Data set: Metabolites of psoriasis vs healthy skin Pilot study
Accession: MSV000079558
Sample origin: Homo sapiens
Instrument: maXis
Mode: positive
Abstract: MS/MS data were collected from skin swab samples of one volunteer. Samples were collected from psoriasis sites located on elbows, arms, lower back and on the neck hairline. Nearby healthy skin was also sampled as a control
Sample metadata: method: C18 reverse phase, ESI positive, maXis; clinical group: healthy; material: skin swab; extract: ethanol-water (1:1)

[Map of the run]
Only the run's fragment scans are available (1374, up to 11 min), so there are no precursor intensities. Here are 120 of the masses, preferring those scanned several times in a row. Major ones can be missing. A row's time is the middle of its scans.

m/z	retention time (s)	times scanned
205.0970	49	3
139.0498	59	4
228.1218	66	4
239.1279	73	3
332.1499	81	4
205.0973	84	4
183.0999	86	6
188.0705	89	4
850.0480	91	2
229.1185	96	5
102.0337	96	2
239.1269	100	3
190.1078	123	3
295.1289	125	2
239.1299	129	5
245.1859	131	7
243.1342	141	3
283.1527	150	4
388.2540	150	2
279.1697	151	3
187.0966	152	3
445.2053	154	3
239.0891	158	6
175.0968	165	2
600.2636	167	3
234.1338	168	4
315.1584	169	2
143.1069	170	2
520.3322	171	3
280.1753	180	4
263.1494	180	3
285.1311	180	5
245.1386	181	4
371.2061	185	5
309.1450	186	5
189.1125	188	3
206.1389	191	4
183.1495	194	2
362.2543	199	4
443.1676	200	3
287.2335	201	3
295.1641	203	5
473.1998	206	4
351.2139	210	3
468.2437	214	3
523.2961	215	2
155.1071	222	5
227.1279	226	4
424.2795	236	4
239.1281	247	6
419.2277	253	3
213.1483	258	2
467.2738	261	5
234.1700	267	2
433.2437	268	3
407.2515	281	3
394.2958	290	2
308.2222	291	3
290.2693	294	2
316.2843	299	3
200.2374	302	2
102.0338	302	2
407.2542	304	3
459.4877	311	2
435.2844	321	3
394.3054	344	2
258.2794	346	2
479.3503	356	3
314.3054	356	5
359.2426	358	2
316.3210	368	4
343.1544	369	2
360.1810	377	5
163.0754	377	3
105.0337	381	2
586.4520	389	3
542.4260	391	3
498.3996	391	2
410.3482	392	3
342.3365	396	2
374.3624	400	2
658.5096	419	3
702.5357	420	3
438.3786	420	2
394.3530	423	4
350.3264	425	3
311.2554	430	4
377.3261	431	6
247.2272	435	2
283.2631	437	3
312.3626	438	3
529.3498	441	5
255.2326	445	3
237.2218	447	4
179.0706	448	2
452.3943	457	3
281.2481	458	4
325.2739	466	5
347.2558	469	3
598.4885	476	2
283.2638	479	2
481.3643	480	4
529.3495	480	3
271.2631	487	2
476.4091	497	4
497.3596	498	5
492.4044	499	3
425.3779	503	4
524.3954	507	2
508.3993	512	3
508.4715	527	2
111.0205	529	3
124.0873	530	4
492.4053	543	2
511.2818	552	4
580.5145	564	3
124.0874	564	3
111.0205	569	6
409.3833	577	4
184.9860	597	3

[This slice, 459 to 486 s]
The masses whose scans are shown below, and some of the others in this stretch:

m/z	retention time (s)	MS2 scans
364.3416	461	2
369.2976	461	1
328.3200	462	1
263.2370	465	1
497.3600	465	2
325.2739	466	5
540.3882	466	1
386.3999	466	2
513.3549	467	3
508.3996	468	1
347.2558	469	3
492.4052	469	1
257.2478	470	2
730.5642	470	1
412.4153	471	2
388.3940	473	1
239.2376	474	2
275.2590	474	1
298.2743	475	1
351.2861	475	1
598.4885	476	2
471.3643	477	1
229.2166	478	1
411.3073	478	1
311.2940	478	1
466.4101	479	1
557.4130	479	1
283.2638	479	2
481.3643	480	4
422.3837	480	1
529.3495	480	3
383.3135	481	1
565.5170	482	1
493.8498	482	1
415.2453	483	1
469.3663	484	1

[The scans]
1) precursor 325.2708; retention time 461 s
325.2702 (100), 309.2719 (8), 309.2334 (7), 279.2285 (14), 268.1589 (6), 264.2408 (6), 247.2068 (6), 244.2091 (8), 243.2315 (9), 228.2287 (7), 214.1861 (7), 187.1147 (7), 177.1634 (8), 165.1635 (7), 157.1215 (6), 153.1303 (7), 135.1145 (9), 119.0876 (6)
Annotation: Mass differences fit C2H6O to 279.2285. No formula scored well. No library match.

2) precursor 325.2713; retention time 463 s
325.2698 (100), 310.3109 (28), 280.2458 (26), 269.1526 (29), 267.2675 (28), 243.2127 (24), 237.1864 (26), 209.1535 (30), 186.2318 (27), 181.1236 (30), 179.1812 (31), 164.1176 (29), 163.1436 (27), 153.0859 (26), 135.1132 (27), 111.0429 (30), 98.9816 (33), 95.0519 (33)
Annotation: Fragments with one fitting formula: 164.1176 C9H14N3+, 135.1132 C5H15N2O2+. No formula scored well. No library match.

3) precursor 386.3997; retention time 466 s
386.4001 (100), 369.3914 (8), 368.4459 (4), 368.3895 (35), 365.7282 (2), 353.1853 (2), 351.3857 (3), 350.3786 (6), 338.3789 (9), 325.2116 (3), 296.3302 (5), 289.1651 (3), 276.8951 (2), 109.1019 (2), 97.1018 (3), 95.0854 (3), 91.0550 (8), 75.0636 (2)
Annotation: Composition C24H52NO2+; not identified further.
Peak formulas, by exact mass:
- 95.0854 = C7H11+
- 97.1018 = C7H13+
- 109.1019 = C8H13+
- 296.3302 = C20H42N+ (loss of C4H10O2)
- 338.3789 = C23H48N+ (loss of CH4O2)
- 350.3786 = C24H48N+ (loss of 2 H2O)
- 368.3895 = C24H50NO+ (loss of H2O)
- 386.4001 = C24H52NO2+ precursor

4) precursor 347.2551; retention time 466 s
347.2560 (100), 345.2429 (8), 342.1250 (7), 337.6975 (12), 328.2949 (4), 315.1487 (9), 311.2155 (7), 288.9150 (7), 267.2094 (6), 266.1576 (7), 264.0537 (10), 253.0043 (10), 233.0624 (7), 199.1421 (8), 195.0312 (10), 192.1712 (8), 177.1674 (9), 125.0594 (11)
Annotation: Best ion formula, uncertain: C20H36NaO3+. This ion alone may not settle the call.

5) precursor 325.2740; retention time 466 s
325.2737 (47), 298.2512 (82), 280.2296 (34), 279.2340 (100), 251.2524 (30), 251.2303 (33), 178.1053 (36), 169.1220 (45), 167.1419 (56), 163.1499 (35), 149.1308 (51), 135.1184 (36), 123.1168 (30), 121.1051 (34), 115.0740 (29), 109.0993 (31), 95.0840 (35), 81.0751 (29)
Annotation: Best ion formula, uncertain: C20H37O3+. Much of the strong signal is not assigned to this ion.

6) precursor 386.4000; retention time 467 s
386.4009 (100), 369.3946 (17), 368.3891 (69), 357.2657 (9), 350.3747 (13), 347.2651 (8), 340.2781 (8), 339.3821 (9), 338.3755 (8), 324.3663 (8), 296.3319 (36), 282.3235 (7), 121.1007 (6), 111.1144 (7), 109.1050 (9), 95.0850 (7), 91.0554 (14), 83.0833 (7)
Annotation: Composition C24H52NO2+; not identified further.

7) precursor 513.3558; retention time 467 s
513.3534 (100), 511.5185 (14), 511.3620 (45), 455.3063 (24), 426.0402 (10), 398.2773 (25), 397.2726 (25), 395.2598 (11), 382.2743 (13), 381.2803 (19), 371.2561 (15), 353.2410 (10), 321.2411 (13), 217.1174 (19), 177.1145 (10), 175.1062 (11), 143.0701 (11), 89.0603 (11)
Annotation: Best ion formula, uncertain: C30H50NaO5+.

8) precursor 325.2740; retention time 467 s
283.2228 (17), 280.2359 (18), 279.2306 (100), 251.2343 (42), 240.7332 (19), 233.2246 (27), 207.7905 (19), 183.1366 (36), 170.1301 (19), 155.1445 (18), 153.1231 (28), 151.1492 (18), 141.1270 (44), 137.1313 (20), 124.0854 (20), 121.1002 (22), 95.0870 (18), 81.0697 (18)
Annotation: Best ion formula, uncertain: C20H37O3+. Much of the strong signal is not assigned to this ion.

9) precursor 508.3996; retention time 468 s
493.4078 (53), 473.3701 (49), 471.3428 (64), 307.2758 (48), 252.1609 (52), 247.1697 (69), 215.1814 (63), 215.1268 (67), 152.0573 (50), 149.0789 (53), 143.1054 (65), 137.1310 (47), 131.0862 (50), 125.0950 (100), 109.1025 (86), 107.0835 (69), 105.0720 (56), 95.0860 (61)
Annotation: Best ion formula, uncertain: C30H54NO5+.

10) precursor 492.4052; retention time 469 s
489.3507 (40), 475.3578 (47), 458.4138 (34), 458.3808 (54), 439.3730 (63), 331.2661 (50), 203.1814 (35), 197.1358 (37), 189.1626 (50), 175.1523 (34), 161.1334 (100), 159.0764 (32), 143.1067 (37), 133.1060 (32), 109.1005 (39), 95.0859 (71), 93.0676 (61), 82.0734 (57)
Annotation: Best ion formula, uncertain: C30H54NO4+. Much of the strong signal is not assigned to this ion.

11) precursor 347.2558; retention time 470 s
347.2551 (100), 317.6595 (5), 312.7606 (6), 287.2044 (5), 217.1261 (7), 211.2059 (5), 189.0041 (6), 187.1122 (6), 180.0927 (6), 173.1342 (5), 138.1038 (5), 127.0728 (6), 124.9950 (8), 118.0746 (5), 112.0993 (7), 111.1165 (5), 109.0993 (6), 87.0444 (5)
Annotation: Best ion formula, uncertain: C20H36NaO3+. This ion alone may not settle the call.

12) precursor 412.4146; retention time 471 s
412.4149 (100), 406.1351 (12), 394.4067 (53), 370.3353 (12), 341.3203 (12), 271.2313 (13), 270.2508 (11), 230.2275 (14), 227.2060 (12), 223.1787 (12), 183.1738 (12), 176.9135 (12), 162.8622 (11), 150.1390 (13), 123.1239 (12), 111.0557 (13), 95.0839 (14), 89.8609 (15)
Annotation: Fragments with one fitting formula: 111.0557 C5H7N2O+. No formula scored well. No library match.

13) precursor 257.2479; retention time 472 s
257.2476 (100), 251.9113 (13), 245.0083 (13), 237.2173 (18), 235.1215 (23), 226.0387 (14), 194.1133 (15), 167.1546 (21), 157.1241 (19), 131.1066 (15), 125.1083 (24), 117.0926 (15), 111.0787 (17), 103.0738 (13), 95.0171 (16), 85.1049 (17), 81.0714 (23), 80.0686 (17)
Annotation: Composition C16H33O2+; not identified further. A better scan would help confirm this. Much of the strong signal is not assigned to this ion.

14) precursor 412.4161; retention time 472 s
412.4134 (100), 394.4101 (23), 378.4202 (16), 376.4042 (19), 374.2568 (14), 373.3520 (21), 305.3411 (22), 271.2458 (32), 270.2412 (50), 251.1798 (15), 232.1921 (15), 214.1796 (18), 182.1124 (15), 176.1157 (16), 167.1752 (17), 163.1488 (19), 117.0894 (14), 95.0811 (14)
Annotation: Best ion formula, uncertain: C26H54NO2+. Much of the strong signal is not assigned to this ion.

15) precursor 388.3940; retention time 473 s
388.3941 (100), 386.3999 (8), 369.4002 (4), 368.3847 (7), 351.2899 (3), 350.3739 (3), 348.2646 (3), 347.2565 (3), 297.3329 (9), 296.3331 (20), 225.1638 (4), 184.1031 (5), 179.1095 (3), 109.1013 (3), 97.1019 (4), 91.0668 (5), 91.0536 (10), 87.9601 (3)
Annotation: Best ion formula, uncertain: C27H50N+.

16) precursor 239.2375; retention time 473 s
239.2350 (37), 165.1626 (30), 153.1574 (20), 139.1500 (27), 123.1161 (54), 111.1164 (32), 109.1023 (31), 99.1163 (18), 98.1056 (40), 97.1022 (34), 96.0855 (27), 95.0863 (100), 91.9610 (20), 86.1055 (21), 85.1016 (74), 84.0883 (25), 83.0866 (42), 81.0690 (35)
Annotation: Likely formula C16H30O ([M+H]+, ion C16H31O+).

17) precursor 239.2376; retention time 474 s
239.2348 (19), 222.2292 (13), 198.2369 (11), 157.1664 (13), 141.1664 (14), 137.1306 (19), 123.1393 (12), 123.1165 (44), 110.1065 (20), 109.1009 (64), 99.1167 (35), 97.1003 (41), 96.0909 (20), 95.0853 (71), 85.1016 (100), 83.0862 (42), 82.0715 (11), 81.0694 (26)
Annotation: Composition C16H31O+; not identified further. Class: Fatty Acyls.
Peak formulas, by exact mass:
- 81.0694 = C6H9+
- 83.0862 = C6H11+
- 85.1016 = C6H13+
- 95.0853 = C7H11+
- 97.1003 = C7H13+
- 99.1167 = C7H15+
- 109.1009 = C8H13+
- 123.1165 = C9H15+
- 239.2348 = C16H31O+ precursor

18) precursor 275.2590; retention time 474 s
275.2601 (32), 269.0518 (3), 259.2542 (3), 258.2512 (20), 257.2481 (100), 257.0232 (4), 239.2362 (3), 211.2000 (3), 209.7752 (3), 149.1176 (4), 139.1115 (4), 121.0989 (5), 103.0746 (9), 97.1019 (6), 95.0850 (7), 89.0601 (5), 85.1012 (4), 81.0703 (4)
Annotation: Composition C16H35O3+; not identified further.
Peak formulas, by exact mass:
- 95.0850 = C7H11+
- 97.1019 = C7H13+
- 103.0746 = C5H11O2+
- 149.1176 = C7H17O3+
- 257.2481 = C16H33O2+ (loss of H2O)
- 275.2601 = C16H35O3+ precursor

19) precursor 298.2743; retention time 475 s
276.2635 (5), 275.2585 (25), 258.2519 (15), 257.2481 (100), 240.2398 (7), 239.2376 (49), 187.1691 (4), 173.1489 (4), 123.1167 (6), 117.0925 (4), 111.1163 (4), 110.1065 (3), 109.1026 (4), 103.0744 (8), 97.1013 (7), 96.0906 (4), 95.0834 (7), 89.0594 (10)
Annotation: Composition C18H36NO2+; not identified further.
Peak formulas, by exact mass:
- 97.1013 = C7H13+
- 103.0744 = C5H11O2+
- 111.1163 = C8H15+
- 123.1167 = C9H15+
- 239.2376 = C16H31O+ (loss of C2H5NO)
- 257.2481 = C16H33O2+ (loss of C2H3N)

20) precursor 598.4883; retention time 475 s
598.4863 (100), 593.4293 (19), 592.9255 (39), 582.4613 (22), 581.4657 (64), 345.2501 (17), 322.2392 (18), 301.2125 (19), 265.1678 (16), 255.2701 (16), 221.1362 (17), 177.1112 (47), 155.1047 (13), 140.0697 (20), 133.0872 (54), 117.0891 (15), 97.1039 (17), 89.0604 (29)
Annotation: Best ion formula, uncertain: C31H68NO9+.

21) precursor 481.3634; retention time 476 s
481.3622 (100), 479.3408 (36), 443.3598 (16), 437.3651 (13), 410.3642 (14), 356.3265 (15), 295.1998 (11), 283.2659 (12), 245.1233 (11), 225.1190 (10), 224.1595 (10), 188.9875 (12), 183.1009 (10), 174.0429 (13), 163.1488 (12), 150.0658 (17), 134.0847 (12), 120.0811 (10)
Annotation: Fragments with one fitting formula: 163.1488 C12H19+, 120.0811 C8H10N+. No formula scored well. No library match.

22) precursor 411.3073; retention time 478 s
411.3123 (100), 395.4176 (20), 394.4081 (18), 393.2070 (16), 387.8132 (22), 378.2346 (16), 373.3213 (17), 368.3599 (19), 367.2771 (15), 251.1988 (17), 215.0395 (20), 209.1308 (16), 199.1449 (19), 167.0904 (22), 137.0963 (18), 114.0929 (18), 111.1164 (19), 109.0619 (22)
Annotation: Fragments with one fitting formula: 137.0963 C9H13O+, 111.1164 C8H15+. No formula scored well. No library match.

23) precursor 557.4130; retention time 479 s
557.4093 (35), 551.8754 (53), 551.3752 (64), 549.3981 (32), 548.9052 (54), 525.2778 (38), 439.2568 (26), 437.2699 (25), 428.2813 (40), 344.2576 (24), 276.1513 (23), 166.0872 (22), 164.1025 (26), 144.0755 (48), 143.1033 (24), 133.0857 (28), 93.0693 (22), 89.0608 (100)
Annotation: Fragments with one fitting formula: 133.0857 C6H13O3+, 93.0693 C7H9+. No formula scored well. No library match.

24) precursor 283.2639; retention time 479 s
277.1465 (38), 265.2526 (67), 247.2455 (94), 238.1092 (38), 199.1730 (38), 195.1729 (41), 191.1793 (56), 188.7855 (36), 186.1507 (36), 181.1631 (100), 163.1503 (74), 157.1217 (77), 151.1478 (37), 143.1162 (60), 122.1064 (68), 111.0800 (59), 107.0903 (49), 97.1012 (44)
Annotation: Mass differences fit H2O to 265.2526. Fragments with one fitting formula: 151.1478 C11H19+, 97.1012 C7H13+. No formula scored well. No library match.

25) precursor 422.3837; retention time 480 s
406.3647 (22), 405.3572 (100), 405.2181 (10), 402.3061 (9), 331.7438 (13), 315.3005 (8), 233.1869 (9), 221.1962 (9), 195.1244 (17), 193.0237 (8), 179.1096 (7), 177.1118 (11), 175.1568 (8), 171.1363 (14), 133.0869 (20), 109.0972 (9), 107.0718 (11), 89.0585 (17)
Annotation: Best ion formula, uncertain: C23H52NO5+.

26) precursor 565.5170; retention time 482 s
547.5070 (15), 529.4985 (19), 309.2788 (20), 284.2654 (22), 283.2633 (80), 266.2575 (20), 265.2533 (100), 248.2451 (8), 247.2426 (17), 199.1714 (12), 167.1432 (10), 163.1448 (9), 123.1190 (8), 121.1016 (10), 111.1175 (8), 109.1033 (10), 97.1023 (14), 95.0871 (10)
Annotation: Composition C36H69O4+; not identified further.
Peak formulas, by exact mass:
- 111.1175 = C8H15+
- 121.1016 = C9H13+
- 167.1432 = C11H19O+
- 247.2426 = C18H31+
- 265.2533 = C18H33O+
- 283.2633 = C18H35O2+
- 309.2788 = C20H37O2+
- 529.4985 = C36H65O2+ (loss of 2 H2O)
- 547.5070 = C36H67O3+ (loss of H2O)

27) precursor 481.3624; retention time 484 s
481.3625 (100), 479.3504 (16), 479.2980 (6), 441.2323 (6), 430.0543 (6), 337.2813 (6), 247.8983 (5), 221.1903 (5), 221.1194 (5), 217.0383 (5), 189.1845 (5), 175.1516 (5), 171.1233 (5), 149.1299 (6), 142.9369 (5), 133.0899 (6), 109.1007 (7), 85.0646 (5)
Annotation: Fragments with one fitting formula: 171.1233 C7H15N4O+, 109.1007 C8H13+, 85.0646 C5H9O+. No formula scored well. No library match.

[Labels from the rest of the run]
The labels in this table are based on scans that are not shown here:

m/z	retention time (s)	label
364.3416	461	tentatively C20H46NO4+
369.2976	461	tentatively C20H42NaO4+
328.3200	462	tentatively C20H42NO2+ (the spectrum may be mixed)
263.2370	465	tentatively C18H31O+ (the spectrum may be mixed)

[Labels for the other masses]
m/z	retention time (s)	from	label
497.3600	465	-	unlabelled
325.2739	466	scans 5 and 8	tentatively C20H37O3+ (the spectrum may be mixed)
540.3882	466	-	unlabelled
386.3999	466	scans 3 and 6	C24H52NO2+
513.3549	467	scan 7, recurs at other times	tentatively C30H50NaO5+ (perhaps background, or a peak's tail)
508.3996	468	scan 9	tentatively C30H54NO5+
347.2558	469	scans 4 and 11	tentatively C20H36NaO3+
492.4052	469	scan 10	tentatively C30H54NO4+ (the spectrum may be mixed)
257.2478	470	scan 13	probably C16H33O2+ (the spectrum may be mixed)
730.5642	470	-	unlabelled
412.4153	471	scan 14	tentatively C26H54NO2+ (the spectrum may be mixed)
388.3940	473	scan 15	tentatively C27H50N+
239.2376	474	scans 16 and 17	probably C16H30O [M+H]+
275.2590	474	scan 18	C16H35O3+
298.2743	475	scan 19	C18H36NO2+
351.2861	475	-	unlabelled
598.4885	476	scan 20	tentatively C31H68NO9+
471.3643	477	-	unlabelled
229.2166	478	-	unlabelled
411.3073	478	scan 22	unlabelled
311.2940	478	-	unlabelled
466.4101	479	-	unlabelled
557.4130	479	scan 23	unlabelled
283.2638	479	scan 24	unlabelled
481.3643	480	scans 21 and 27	unlabelled
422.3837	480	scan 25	tentatively C23H52NO5+
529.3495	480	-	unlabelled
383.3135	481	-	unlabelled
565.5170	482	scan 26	C36H69O4+
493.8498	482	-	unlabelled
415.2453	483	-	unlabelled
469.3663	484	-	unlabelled